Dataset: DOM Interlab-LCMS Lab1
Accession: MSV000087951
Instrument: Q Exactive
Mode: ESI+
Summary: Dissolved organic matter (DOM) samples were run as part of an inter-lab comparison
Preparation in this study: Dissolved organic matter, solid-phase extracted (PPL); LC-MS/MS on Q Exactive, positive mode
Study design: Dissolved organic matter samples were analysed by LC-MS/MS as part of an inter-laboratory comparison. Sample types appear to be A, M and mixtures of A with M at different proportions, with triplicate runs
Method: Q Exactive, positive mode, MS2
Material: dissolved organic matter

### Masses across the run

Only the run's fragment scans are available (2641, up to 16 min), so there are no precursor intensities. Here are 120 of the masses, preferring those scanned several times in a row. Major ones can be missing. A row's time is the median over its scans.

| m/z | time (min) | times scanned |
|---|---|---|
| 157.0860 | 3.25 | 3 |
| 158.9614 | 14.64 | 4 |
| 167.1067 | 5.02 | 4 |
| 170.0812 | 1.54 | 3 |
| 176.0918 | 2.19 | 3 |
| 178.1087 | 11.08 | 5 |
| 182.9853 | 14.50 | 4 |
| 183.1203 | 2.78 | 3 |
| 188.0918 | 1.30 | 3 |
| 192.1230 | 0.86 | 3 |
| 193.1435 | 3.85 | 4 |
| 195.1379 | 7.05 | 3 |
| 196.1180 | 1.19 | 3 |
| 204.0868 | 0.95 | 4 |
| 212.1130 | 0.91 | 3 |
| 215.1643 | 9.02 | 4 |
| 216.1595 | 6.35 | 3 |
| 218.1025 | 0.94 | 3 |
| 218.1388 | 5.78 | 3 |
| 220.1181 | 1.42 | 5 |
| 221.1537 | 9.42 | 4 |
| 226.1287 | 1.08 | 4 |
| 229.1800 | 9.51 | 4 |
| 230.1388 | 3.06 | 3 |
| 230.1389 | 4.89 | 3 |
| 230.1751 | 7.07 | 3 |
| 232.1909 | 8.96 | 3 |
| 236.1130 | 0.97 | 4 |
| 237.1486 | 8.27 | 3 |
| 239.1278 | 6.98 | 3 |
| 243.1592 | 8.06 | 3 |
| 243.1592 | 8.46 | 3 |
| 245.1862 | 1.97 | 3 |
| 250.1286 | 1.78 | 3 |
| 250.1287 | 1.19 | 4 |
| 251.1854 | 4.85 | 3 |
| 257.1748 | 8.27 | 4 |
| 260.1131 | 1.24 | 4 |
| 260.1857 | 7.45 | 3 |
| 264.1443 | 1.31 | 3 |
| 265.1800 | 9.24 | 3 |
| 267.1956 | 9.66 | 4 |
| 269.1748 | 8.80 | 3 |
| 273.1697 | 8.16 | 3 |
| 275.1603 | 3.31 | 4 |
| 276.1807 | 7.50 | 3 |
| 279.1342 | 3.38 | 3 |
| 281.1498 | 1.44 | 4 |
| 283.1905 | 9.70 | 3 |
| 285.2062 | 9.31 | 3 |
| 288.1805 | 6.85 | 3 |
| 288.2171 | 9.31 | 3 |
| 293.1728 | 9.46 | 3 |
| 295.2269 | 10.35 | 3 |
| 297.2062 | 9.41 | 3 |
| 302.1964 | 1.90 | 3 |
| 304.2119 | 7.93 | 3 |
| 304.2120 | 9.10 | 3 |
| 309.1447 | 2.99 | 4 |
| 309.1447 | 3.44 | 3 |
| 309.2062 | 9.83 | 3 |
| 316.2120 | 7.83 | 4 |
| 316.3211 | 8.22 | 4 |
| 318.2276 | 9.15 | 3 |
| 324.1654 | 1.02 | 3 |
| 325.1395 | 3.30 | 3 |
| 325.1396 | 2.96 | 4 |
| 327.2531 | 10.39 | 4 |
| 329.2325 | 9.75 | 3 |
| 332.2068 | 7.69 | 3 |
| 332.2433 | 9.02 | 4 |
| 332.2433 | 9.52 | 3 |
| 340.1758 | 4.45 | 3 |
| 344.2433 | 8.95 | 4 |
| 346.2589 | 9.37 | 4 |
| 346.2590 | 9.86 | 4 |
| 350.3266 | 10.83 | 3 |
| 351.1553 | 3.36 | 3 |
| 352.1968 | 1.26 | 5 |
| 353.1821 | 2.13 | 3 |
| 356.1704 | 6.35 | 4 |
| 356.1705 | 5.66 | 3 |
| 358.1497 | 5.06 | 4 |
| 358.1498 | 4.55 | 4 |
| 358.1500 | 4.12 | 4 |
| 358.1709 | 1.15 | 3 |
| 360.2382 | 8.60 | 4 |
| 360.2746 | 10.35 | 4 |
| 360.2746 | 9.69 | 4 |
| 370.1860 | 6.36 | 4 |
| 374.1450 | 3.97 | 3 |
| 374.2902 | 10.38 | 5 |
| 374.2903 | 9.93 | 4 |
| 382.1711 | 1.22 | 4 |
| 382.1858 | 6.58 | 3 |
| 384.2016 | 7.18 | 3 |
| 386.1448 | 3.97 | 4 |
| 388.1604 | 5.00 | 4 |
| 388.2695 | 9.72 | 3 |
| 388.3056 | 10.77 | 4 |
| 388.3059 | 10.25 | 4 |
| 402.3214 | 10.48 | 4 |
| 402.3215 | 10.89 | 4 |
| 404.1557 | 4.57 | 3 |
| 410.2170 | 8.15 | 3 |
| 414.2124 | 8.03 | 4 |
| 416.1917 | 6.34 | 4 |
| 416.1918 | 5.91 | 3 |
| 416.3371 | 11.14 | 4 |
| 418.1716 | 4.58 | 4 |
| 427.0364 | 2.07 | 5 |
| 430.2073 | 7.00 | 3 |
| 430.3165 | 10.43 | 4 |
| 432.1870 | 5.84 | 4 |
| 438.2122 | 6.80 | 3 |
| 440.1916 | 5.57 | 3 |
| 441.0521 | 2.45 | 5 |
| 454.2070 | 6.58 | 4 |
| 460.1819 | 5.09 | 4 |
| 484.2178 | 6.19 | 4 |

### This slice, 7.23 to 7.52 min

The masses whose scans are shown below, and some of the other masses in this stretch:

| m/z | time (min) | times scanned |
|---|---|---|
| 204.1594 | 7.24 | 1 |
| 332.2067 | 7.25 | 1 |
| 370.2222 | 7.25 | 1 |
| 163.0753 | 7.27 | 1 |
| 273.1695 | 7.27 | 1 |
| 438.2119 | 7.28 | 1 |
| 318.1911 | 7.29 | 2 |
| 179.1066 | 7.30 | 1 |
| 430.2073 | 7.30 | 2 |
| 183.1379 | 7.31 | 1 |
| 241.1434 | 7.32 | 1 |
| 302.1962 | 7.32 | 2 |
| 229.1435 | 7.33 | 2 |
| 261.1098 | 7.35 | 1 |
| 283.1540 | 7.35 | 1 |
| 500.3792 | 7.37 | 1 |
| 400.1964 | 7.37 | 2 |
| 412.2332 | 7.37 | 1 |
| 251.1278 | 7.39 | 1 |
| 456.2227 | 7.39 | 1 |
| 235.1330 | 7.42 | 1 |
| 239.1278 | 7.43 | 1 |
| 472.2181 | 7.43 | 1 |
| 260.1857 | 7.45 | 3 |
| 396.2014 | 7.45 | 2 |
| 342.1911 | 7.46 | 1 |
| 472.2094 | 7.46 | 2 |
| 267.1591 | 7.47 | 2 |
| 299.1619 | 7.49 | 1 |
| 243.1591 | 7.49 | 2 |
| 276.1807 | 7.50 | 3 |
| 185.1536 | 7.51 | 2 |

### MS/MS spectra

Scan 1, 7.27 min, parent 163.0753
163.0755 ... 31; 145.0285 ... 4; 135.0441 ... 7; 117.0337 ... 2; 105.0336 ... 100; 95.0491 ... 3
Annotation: Composition C10H11O2+; not identified further.
Assigned peaks:
163.0755 = C10H11O2+ precursor
135.0441 = C8H7O2+ (loss of C2H4)
105.0336 = C7H5O+ (loss of C3H6O)

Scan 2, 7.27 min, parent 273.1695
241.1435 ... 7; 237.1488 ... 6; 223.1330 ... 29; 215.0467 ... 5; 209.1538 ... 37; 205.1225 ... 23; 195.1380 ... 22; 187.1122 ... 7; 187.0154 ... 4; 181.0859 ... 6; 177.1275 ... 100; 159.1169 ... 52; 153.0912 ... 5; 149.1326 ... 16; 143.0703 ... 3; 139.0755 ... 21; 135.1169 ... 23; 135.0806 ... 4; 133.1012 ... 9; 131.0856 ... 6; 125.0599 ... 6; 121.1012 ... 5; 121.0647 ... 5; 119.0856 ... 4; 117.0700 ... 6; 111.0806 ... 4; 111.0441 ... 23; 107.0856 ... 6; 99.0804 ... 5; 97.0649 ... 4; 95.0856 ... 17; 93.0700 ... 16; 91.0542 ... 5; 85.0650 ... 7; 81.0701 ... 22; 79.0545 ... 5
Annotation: Tentatively the lipid FA 13:2;O3 methyl ester (C14H24O5, [M+H]+).
Assigned peaks:
241.1435 = C13H21O4+ (loss of CH4O)
237.1488 = C14H21O3+ (loss of 2 H2O)
223.1330 = C13H19O3+
209.1538 = C13H21O2+ (loss of CH2O2 + H2O)
205.1225 = C13H17O2+
195.1380 = C12H19O2+ (loss of C2H6O3)
187.1122 = C13H15O+
177.1275 = C12H17O+
159.1169 = C12H15+
153.0912 = C9H13O2+ (loss of C5H12O3)
149.1326 = C11H17+ (loss of C3H8O5)
139.0755 = C8H11O2+ (loss of C6H14O3)
135.1169 = C10H15+ (loss of C4H10O5)
135.0806 = C9H11O+
133.1012 = C10H13+
131.0856 = C10H11+
125.0599 = C7H9O2+ (loss of C7H16O3)
121.1012 = C9H13+ (loss of C5H12O5)
121.0647 = C8H9O+
117.0700 = C9H9+
111.0806 = C7H11O+ (loss of C7H14O4)
111.0441 = C6H7O2+ (loss of C8H18O3)
107.0856 = C8H11+ (loss of C6H14O5)
99.0804 = C6H11O+ (loss of C8H14O4)
97.0649 = C6H9O+ (loss of C8H16O4)
95.0856 = C7H11+ (loss of C7H14O5)
93.0700 = C7H9+ (loss of C7H16O5)
91.0542 = C7H7+
85.0650 = C5H9O+ (loss of C9H16O4)
81.0701 = C6H9+ (loss of C8H16O5)
79.0545 = C6H7+ (loss of C8H18O5)

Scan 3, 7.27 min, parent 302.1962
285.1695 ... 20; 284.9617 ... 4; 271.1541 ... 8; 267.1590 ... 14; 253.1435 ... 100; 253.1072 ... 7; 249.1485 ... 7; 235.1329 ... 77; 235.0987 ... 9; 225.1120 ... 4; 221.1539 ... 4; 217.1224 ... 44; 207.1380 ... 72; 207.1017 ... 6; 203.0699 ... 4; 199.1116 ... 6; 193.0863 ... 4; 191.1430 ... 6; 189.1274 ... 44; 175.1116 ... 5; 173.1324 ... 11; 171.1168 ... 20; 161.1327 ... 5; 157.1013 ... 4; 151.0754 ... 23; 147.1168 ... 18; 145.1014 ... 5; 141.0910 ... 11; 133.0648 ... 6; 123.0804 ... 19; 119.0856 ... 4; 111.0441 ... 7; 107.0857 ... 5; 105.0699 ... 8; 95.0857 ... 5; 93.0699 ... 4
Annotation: Composition C15H28NO5+; not identified further.
Assigned peaks:
285.1695 = C15H25O5+ (loss of NH3)
271.1541 = C14H23O5+ (loss of CH5N)
267.1590 = C15H23O4+ (loss of H2O + NH3)
253.1435 = C14H21O4+
249.1485 = C15H21O3+ (loss of 2 H2O + NH3)
235.1329 = C14H19O3+
217.1224 = C14H17O2+
207.1380 = C13H19O2+
207.1017 = C12H15O3+
199.1116 = C14H15O+
191.1430 = C13H19O+
189.1274 = C13H17O+
175.1116 = C12H15O+
173.1324 = C13H17+
171.1168 = C13H15+
161.1327 = C12H17+
151.0754 = C9H11O2+
147.1168 = C11H15+
145.1014 = C11H13+
141.0910 = C8H13O2+ (loss of C7H15NO3)
133.0648 = C9H9O+
123.0804 = C8H11O+ (loss of C7H17NO4)
119.0856 = C9H11+
111.0441 = C6H7O2+ (loss of C9H21NO3)
107.0857 = C8H11+ (loss of C7H17NO5)
105.0699 = C8H9+
95.0857 = C7H11+

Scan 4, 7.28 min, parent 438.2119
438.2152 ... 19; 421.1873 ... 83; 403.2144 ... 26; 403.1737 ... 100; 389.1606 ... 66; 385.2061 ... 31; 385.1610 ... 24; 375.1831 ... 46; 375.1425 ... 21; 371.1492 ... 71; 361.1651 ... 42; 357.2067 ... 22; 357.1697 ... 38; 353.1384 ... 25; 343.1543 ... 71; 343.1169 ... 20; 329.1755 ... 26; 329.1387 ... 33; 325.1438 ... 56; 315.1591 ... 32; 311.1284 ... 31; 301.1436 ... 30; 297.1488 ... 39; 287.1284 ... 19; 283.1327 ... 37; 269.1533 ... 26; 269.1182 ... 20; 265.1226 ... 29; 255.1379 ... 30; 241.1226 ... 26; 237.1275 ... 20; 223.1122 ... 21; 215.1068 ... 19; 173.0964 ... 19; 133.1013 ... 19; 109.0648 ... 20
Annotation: Ion C22H32NO8+, likely [M+NH4]+ of C22H28O8; structure open.
Assigned peaks:
438.2152 = C22H32NO8+ precursor
421.1873 = C22H29O8+ (loss of NH3)
389.1606 = C21H25O7+
371.1492 = C21H23O6+
361.1651 = C20H25O6+ (loss of C2H7NO2)
357.1697 = C21H25O5+
353.1384 = C21H21O5+
343.1543 = C20H23O5+
343.1169 = C19H19O6+
329.1755 = C20H25O4+ (loss of C2H7NO4)
329.1387 = C19H21O5+
325.1438 = C20H21O4+
315.1591 = C19H23O4+ (loss of C3H9NO4)
311.1284 = C19H19O4+
301.1436 = C18H21O4+ (loss of C4H11NO4)
297.1488 = C19H21O3+
287.1284 = C17H19O4+ (loss of C5H13NO4)
269.1533 = C18H21O2+ (loss of C4H11NO6)
255.1379 = C17H19O2+ (loss of C5H13NO6)
241.1226 = C16H17O2+ (loss of C6H15NO6)
237.1275 = C17H17O+
223.1122 = C16H15O+
215.1068 = C14H15O2+
173.0964 = C12H13O+
133.1013 = C10H13+
109.0648 = C7H9O+

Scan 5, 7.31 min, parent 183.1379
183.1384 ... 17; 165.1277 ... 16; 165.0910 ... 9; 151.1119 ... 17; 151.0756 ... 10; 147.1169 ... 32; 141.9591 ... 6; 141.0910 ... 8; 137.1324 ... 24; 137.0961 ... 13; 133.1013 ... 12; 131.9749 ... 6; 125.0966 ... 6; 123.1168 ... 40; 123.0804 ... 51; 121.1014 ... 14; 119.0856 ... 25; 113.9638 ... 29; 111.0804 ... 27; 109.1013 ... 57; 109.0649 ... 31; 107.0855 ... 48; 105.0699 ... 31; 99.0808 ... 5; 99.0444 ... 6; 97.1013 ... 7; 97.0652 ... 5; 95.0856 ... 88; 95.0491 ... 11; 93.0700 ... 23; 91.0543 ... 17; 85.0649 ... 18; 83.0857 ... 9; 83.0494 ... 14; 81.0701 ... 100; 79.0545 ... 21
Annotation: Composition C11H19O2+; not identified further.
Assigned peaks:
183.1384 = C11H19O2+ precursor
165.1277 = C11H17O+ (loss of H2O)
151.1119 = C10H15O+ (loss of CH4O)
147.1169 = C11H15+ (loss of 2 H2O)
141.0910 = C8H13O2+ (loss of C3H6)
137.1324 = C10H17+ (loss of CH2O2)
137.0961 = C9H13O+ (loss of C2H6O)
133.1013 = C10H13+
125.0966 = C8H13O+ (loss of C3H6O)
123.1168 = C9H15+ (loss of C2H4O2)
123.0804 = C8H11O+ (loss of C3H8O)
121.1014 = C9H13+ (loss of C2H6O2)
119.0856 = C9H11+
111.0804 = C7H11O+ (loss of C4H8O)
109.1013 = C8H13+ (loss of C3H6O2)
109.0649 = C7H9O+ (loss of C4H10O)
107.0855 = C8H11+ (loss of C3H8O2)
105.0699 = C8H9+
99.0808 = C6H11O+ (loss of C5H8O)
99.0444 = C5H7O2+ (loss of C6H12)
97.1013 = C7H13+ (loss of C4H6O2)
97.0652 = C6H9O+ (loss of C5H10O)
95.0856 = C7H11+ (loss of C4H8O2)
95.0491 = C6H7O+ (loss of C5H12O)
93.0700 = C7H9+ (loss of C4H10O2)
91.0543 = C7H7+
85.0649 = C5H9O+ (loss of C6H10O)
83.0857 = C6H11+ (loss of C5H8O2)
83.0494 = C5H7O+ (loss of C6H12O)
81.0701 = C6H9+ (loss of C5H10O2)
79.0545 = C6H7+ (loss of C5H12O2)

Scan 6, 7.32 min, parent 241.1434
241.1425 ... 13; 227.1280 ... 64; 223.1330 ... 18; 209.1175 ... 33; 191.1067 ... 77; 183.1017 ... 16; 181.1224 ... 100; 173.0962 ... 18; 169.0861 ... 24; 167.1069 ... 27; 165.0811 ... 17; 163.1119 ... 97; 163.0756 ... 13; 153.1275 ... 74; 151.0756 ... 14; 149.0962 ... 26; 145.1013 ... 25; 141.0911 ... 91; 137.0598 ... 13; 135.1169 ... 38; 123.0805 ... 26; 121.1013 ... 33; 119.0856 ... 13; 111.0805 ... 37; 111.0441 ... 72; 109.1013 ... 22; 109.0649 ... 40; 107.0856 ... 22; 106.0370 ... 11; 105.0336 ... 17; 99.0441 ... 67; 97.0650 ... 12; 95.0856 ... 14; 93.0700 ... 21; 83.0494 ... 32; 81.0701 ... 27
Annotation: Composition C13H21O4+; not identified further. May be an in-source fragment.
Assigned peaks:
241.1425 = C13H21O4+ precursor
227.1280 = C12H19O4+ (loss of CH2)
223.1330 = C13H19O3+ (loss of H2O)
209.1175 = C12H17O3+ (loss of CH4O)
191.1067 = C12H15O2+
183.1017 = C10H15O3+ (loss of C3H6O)
181.1224 = C11H17O2+ (loss of C2H4O2)
173.0962 = C12H13O+
169.0861 = C9H13O3+ (loss of C4H8O)
167.1069 = C10H15O2+ (loss of C3H6O2)
163.1119 = C11H15O+ (loss of C2H6O3)
163.0756 = C10H11O2+
153.1275 = C10H17O+ (loss of C3H4O3)
151.0756 = C9H11O2+ (loss of C4H10O2)
149.0962 = C10H13O+ (loss of C3H8O3)
145.1013 = C11H13+
141.0911 = C8H13O2+ (loss of C5H8O2)
137.0598 = C8H9O2+ (loss of C5H12O2)
135.1169 = C10H15+ (loss of C3H6O4)
123.0805 = C8H11O+ (loss of C5H10O3)
121.1013 = C9H13+ (loss of C4H8O4)
119.0856 = C9H11+ (loss of C4H10O4)
111.0805 = C7H11O+ (loss of C6H10O3)
111.0441 = C6H7O2+ (loss of C7H14O2)
109.1013 = C8H13+ (loss of C5H8O4)
109.0649 = C7H9O+ (loss of C6H12O3)
107.0856 = C8H11+ (loss of C5H10O4)
105.0336 = C7H5O+
99.0441 = C5H7O2+ (loss of C8H14O2)
97.0650 = C6H9O+ (loss of C7H12O3)
95.0856 = C7H11+ (loss of C6H10O4)
93.0700 = C7H9+ (loss of C6H12O4)
83.0494 = C5H7O+ (loss of C8H14O3)
81.0701 = C6H9+ (loss of C7H12O4)

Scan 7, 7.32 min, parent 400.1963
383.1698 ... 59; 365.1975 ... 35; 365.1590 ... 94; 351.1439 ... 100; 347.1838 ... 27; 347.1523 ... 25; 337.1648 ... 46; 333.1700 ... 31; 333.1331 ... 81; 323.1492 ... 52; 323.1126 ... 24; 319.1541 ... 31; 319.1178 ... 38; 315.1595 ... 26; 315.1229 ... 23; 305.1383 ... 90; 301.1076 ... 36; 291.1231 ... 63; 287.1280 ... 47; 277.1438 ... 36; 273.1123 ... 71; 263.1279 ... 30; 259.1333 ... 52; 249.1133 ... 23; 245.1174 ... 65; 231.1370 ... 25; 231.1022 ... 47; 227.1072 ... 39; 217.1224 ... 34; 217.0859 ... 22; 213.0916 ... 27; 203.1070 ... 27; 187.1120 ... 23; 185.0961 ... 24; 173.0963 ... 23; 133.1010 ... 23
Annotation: Ion C19H30NO8+, likely [M+NH4]+ of C19H26O8; structure open.
Assigned peaks:
383.1698 = C19H27O8+ (loss of NH3)
365.1590 = C19H25O7+ (loss of H2O + NH3)
351.1439 = C18H23O7+
337.1648 = C18H25O6+ (loss of CH5NO2)
333.1331 = C18H21O6+
323.1492 = C17H23O6+ (loss of C2H7NO2)
323.1126 = C16H19O7+
319.1541 = C18H23O5+
319.1178 = C17H19O6+
315.1229 = C18H19O5+
305.1383 = C17H21O5+
301.1076 = C17H17O5+
291.1231 = C16H19O5+
287.1280 = C17H19O4+
277.1438 = C16H21O4+ (loss of C3H9NO4)
273.1123 = C16H17O4+
263.1279 = C15H19O4+ (loss of C4H11NO4)
259.1333 = C16H19O3+
249.1133 = C14H17O4+ (loss of C5H13NO4)
217.1224 = C14H17O2+ (loss of C5H13NO6)
217.0859 = C13H13O3+
213.0916 = C14H13O2+
203.1070 = C13H15O2+ (loss of C6H15NO6)
187.1120 = C13H15O+
185.0961 = C13H13O+
173.0963 = C12H13O+
133.1010 = C10H13+

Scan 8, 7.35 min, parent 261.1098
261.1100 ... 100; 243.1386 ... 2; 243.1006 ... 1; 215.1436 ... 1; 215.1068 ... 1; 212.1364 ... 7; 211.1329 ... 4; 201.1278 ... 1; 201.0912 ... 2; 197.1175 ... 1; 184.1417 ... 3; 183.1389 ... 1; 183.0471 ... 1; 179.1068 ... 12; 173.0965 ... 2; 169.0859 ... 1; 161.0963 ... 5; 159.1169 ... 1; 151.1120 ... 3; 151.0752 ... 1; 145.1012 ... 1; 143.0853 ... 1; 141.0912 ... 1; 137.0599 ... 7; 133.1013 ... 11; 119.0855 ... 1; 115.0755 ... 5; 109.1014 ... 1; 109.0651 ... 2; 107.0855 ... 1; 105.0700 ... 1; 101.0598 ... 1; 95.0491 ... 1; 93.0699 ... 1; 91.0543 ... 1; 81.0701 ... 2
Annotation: Ion C13H18NaO4+, likely [M+Na]+ of C13H18O4; structure open.
Assigned peaks:
261.1100 = C13H18NaO4+ precursor
201.0912 = C13H13O2+
197.1175 = C11H17O3+ (loss of C2HNaO)
179.1068 = C11H15O2+ (loss of C2H3NaO2)
173.0965 = C12H13O+
169.0859 = C9H13O3+ (loss of C4H5NaO)
161.0963 = C11H13O+ (loss of C2H5NaO3)
159.1169 = C12H15+ (loss of CH3NaO4)
151.1120 = C10H15O+ (loss of C3H3NaO3)
151.0752 = C9H11O2+ (loss of C4H7NaO2)
145.1012 = C11H13+ (loss of C2H5NaO4)
143.0853 = C11H11+
141.0912 = C8H13O2+ (loss of C5H5NaO2)
137.0599 = C8H9O2+ (loss of C5H9NaO2)
133.1013 = C10H13+ (loss of C3H5NaO4)
119.0855 = C9H11+ (loss of C4H7NaO4)
115.0755 = C6H11O2+ (loss of C7H7NaO2)
109.1014 = C8H13+ (loss of C5H5NaO4)
109.0651 = C7H9O+ (loss of C6H9NaO3)
107.0855 = C8H11+ (loss of C5H7NaO4)
105.0700 = C8H9+ (loss of C5H9NaO4)
101.0598 = C5H9O2+ (loss of C8H9NaO2)
95.0491 = C6H7O+ (loss of C7H11NaO3)
93.0699 = C7H9+ (loss of C6H9NaO4)
91.0543 = C7H7+ (loss of C6H11NaO4)
81.0701 = C6H9+ (loss of C7H9NaO4)

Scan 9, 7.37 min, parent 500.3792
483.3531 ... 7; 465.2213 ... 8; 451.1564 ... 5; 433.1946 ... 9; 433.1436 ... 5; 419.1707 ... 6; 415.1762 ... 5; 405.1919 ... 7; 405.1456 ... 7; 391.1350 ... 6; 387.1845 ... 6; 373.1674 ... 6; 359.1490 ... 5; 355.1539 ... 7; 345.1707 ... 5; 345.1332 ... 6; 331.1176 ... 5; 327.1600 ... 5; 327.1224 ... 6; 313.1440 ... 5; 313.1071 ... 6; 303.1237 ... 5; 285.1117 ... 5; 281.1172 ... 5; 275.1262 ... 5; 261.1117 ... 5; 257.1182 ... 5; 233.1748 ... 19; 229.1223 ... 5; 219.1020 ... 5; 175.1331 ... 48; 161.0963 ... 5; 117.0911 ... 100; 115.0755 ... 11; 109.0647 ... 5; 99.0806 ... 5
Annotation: Likely PPG (8), CC(O)COC(C)COC(C)COC(C)COC(C)COC(C)COC(C)COC(C)CO (C24H50O9, [M+NH4]+). Class: Organooxygen compounds. This scan alone may not settle the call.
Structure candidates for C24H50O9 [M+NH4]+, most likely first:
PPG (8), CC(O)COC(C)COC(C)COC(C)COC(C)COC(C)COC(C)COC(C)CO, p=71%
OCCCOCCCOCCCOCCCOCCCOCCCOCCCOCCCO, p=4%
CC(O)COC(C)COC(C)COC(C)COCC(C)OCC(C)OCC(C)OCC(C)O, p=4%
not listed, p=21%
Assigned peaks:
483.3531 = C24H51O9+ (loss of NH3)
233.1748 = C12H25O4+
229.1223 = C15H17O2+
219.1020 = C13H15O3+
175.1331 = C9H19O3+
161.0963 = C11H13O+
117.0911 = C6H13O2+
115.0755 = C6H11O2+
109.0647 = C7H9O+
99.0806 = C6H11O+

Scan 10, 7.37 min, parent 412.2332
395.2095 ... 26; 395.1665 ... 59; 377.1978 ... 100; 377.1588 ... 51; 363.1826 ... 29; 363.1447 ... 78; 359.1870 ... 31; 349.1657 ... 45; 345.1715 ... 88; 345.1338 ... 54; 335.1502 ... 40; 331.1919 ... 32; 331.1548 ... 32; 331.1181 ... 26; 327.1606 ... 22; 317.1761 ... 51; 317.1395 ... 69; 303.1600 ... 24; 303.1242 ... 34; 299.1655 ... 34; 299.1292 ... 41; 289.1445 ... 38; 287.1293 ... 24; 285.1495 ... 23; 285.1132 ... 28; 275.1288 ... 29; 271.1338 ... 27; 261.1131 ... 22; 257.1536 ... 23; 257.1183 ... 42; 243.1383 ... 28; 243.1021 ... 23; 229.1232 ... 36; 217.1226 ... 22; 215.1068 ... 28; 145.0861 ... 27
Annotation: Ion C21H34NO7+, likely [M+NH4]+ of C21H30O7; structure open.

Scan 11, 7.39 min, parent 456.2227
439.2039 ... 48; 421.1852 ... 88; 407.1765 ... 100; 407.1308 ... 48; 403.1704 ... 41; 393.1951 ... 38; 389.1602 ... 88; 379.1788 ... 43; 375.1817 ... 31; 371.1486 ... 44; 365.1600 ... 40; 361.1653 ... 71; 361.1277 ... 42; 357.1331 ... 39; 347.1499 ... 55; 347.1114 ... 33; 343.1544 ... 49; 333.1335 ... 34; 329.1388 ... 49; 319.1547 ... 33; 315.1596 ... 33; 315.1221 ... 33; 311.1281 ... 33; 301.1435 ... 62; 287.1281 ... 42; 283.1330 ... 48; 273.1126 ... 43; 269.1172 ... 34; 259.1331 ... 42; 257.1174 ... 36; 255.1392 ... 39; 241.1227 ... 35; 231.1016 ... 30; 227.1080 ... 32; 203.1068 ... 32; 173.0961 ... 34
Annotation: Ion C22H34NO9+, likely [M+NH4]+ of C22H30O9; structure open.
Assigned peaks:
421.1852 = C22H29O8+ (loss of H2O + NH3)
389.1602 = C21H25O7+
375.1817 = C21H27O6+
371.1486 = C21H23O6+
365.1600 = C19H25O7+ (loss of C3H9NO2)
361.1653 = C20H25O6+
361.1277 = C19H21O7+
357.1331 = C20H21O6+
347.1499 = C19H23O6+
343.1544 = C20H23O5+
329.1388 = C19H21O5+
319.1547 = C18H23O5+ (loss of C4H11NO4)
315.1596 = C19H23O4+
311.1281 = C19H19O4+
259.1331 = C16H19O3+ (loss of C6H15NO6)
241.1227 = C16H17O2+
231.1016 = C14H15O3+
203.1068 = C13H15O2+
173.0961 = C12H13O+

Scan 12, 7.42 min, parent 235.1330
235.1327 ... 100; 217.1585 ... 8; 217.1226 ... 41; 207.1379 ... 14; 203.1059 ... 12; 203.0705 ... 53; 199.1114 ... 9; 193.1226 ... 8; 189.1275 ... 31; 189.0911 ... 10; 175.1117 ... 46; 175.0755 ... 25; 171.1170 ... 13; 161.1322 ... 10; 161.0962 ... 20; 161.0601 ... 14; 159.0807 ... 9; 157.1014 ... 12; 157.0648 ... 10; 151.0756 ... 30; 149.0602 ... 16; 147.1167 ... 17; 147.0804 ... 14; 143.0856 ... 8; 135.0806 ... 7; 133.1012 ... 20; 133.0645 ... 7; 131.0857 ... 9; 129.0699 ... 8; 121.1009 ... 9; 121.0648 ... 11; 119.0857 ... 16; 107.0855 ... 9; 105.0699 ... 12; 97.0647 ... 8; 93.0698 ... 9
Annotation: Composition C14H19O3+; not identified further.
Assigned peaks:
235.1327 = C14H19O3+ precursor
217.1226 = C14H17O2+ (loss of H2O)
207.1379 = C13H19O2+ (loss of CO)
203.1059 = C13H15O2+ (loss of CH4O)
199.1114 = C14H15O+ (loss of 2 H2O)
193.1226 = C12H17O2+ (loss of C2H2O)
189.1275 = C13H17O+ (loss of CH2O2)
189.0911 = C12H13O2+ (loss of C2H6O)
175.1117 = C12H15O+ (loss of C2H4O2)
175.0755 = C11H11O2+ (loss of C3H8O)
171.1170 = C13H15+ (loss of CH2O2 + H2O)
161.1322 = C12H17+ (loss of C2H2O3)
161.0962 = C11H13O+ (loss of C3H6O2)
161.0601 = C10H9O2+ (loss of C4H10O)
159.0807 = C11H11O+ (loss of C3H8O2)
157.1014 = C12H13+ (loss of C2H6O3)
157.0648 = C11H9O+
151.0756 = C9H11O2+ (loss of C5H8O)
149.0602 = C9H9O2+ (loss of C5H10O)
147.1167 = C11H15+ (loss of C3H4O3)
147.0804 = C10H11O+ (loss of C4H8O2)
143.0856 = C11H11+ (loss of C3H8O3)
135.0806 = C9H11O+ (loss of C5H8O2)
133.1012 = C10H13+ (loss of C4H6O3)
133.0645 = C9H9O+ (loss of C5H10O2)
131.0857 = C10H11+ (loss of C4H8O3)
129.0699 = C10H9+ (loss of C4H10O3)
121.1009 = C9H13+ (loss of C5H6O3)
121.0648 = C8H9O+ (loss of C6H10O2)
119.0857 = C9H11+ (loss of C5H8O3)
107.0855 = C8H11+ (loss of C6H8O3)
105.0699 = C8H9+ (loss of C6H10O3)
97.0647 = C6H9O+ (loss of C8H10O2)
93.0698 = C7H9+ (loss of C7H10O3)

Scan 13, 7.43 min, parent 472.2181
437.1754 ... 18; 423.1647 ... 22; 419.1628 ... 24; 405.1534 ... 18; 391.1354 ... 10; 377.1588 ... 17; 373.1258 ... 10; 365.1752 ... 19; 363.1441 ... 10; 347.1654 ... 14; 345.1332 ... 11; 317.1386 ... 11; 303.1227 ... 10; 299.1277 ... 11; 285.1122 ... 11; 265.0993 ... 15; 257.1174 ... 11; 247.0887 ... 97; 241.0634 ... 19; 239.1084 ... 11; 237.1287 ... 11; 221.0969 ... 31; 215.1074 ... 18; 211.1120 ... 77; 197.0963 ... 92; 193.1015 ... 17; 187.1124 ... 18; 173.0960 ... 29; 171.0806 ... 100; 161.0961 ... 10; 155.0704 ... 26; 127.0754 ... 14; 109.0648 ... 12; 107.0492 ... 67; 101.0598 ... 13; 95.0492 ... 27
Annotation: Low-mass fragments fit 155.0704 C8H11O3+, 127.0754 C7H11O2+, 109.0648 C7H9O+, 107.0492 C7H7O+, 101.0598 C5H9O2+, 95.0492 C6H7O+.

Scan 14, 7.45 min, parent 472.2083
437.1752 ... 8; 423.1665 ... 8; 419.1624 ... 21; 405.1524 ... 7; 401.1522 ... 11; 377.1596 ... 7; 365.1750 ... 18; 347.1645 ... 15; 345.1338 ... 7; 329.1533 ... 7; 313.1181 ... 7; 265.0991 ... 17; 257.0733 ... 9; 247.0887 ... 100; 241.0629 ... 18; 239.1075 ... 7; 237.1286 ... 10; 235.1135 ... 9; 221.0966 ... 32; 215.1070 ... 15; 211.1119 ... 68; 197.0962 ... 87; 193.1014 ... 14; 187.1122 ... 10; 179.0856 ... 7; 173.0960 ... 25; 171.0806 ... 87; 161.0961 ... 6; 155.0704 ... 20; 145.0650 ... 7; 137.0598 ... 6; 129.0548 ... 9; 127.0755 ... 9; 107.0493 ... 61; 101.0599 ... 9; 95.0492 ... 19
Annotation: Best ion formula, uncertain: C23H35ClNO7+.
Assigned peaks:
419.1624 = C23H28ClO5+ (loss of 2 H2O + NH3)
401.1522 = C23H26ClO4+
365.1750 = C20H28ClNO3+•
347.1645 = C20H26ClNO2+•
265.0991 = C15H18ClO2+
257.0733 = C16H14ClO+
247.0887 = C15H16ClO+
241.0629 = C12H14ClO3+
239.1075 = C16H15O2+
221.0966 = C16H13O+
215.1070 = C14H15O2+
211.1119 = C15H15O+
197.0962 = C14H13O+
193.1014 = C15H13+
187.1122 = C13H15O+
179.0856 = C14H11+
173.0960 = C12H13O+
171.0806 = C12H11O+
161.0961 = C11H13O+
155.0704 = C8H11O3+
145.0650 = C10H9O+
137.0598 = C8H9O2+
129.0548 = C6H9O3+
127.0755 = C7H11O2+
107.0493 = C7H7O+
101.0599 = C5H9O2+
95.0492 = C6H7O+

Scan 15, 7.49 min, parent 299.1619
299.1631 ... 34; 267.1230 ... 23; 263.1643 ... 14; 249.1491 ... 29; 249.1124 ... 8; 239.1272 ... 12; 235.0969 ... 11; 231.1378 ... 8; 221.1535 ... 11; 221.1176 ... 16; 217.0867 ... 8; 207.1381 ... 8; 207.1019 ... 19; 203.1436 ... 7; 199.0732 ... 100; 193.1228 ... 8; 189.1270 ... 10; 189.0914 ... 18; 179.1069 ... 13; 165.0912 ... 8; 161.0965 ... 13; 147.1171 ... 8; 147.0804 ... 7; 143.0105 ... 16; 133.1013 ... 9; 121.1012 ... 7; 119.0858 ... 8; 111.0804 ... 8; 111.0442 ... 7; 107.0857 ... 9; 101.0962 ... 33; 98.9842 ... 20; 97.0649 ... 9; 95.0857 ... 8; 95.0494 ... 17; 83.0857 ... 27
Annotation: Tentatively Bis(2-butoxyethyl) hydrogen phosphate, CCCCOCCOP(=O)(O)OCCOCCCC (C12H27O6P, [M+H]+). Class: Organic phosphoric acids and derivatives. This scan alone may not settle the call.
Structure candidates for C12H27O6P [M+H]+, most likely first:
Bis(2-butoxyethyl) hydrogen phosphate, CCCCOCCOP(=O)(O)OCCOCCCC, p=57%
not listed, p=43%
Assigned peaks:
299.1631 = C12H28O6P+ precursor
199.0732 = C6H16O5P+ (loss of C6H12O)
193.1228 = C12H17O2+
179.1069 = C11H15O2+
165.0912 = C10H13O2+
161.0965 = C11H13O+
147.1171 = C11H15+
147.0804 = C10H11O+
143.0105 = C2H8O5P+ (loss of C10H20O)
133.1013 = C10H13+
121.1012 = C9H13+
119.0858 = C9H11+
111.0804 = C7H11O+
111.0442 = C6H7O2+
107.0857 = C8H11+
101.0962 = C6H13O+ (loss of C6H15O5P)
98.9842 = H4O4P+
97.0649 = C6H9O+
95.0857 = C7H11+
95.0494 = C6H7O+
83.0857 = C6H11+

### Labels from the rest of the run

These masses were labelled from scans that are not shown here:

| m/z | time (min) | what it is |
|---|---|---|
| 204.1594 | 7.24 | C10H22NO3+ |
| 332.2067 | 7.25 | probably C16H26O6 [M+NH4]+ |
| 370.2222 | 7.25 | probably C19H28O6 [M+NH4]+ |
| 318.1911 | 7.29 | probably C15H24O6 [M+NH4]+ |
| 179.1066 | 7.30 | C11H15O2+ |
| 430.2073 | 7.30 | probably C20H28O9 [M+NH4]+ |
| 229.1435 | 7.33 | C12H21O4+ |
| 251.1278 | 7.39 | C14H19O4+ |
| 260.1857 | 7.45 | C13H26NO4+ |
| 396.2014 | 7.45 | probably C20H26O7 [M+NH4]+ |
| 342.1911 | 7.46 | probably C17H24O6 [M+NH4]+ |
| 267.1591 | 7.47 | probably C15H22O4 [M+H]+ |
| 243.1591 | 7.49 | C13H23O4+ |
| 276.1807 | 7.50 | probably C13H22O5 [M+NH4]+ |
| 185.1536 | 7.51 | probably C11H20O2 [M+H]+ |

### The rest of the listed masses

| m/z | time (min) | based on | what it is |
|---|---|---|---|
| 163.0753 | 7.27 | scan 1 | C10H11O2+ |
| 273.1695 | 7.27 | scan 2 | tentatively FA 13:2;O3 methyl ester, C14H24O5 [M+H]+ |
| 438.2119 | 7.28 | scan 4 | probably C22H28O8 [M+NH4]+ |
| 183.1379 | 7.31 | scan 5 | C11H19O2+ |
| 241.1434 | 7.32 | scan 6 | C13H21O4+ |
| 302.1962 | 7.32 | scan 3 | C15H28NO5+ |
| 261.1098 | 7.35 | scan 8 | probably C13H18O4 [M+Na]+ |
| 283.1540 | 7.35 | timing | probably [M+H-H2O]+ of the molecule that gives 318.1911 (C15H24O6) |
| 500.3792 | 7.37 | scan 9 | likely PPG (8), C24H50O9 [M+NH4]+, usually a lab contaminant |
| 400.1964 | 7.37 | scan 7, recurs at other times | probably C19H26O8 [M+NH4]+ (perhaps background, or a peak's tail) |
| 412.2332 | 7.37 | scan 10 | probably C21H30O7 [M+NH4]+ |
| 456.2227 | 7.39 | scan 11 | probably C22H30O9 [M+NH4]+ |
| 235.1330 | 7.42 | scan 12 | C14H19O3+ |
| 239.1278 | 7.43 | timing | probably [M+H]+ of the molecule that gives 261.1098 (C13H18O4) |
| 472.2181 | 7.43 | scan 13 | unknown |
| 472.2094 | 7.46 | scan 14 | tentatively C23H35ClNO7+ |
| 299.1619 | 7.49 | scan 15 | tentatively Bis(2-butoxyethyl) hydrogen phosphate, C12H27O6P [M+H]+, usually a lab contaminant |

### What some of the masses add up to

- At 7.29 min, 2 masses probably come from one molecule, C15H24O6: 318.1911 [M+NH4]+ and 283.1540 [M+H-H2O]+.
- At 7.35 min, 2 masses probably come from one molecule, C13H18O4: 261.1098 [M+Na]+ and 239.1278 [M+H]+.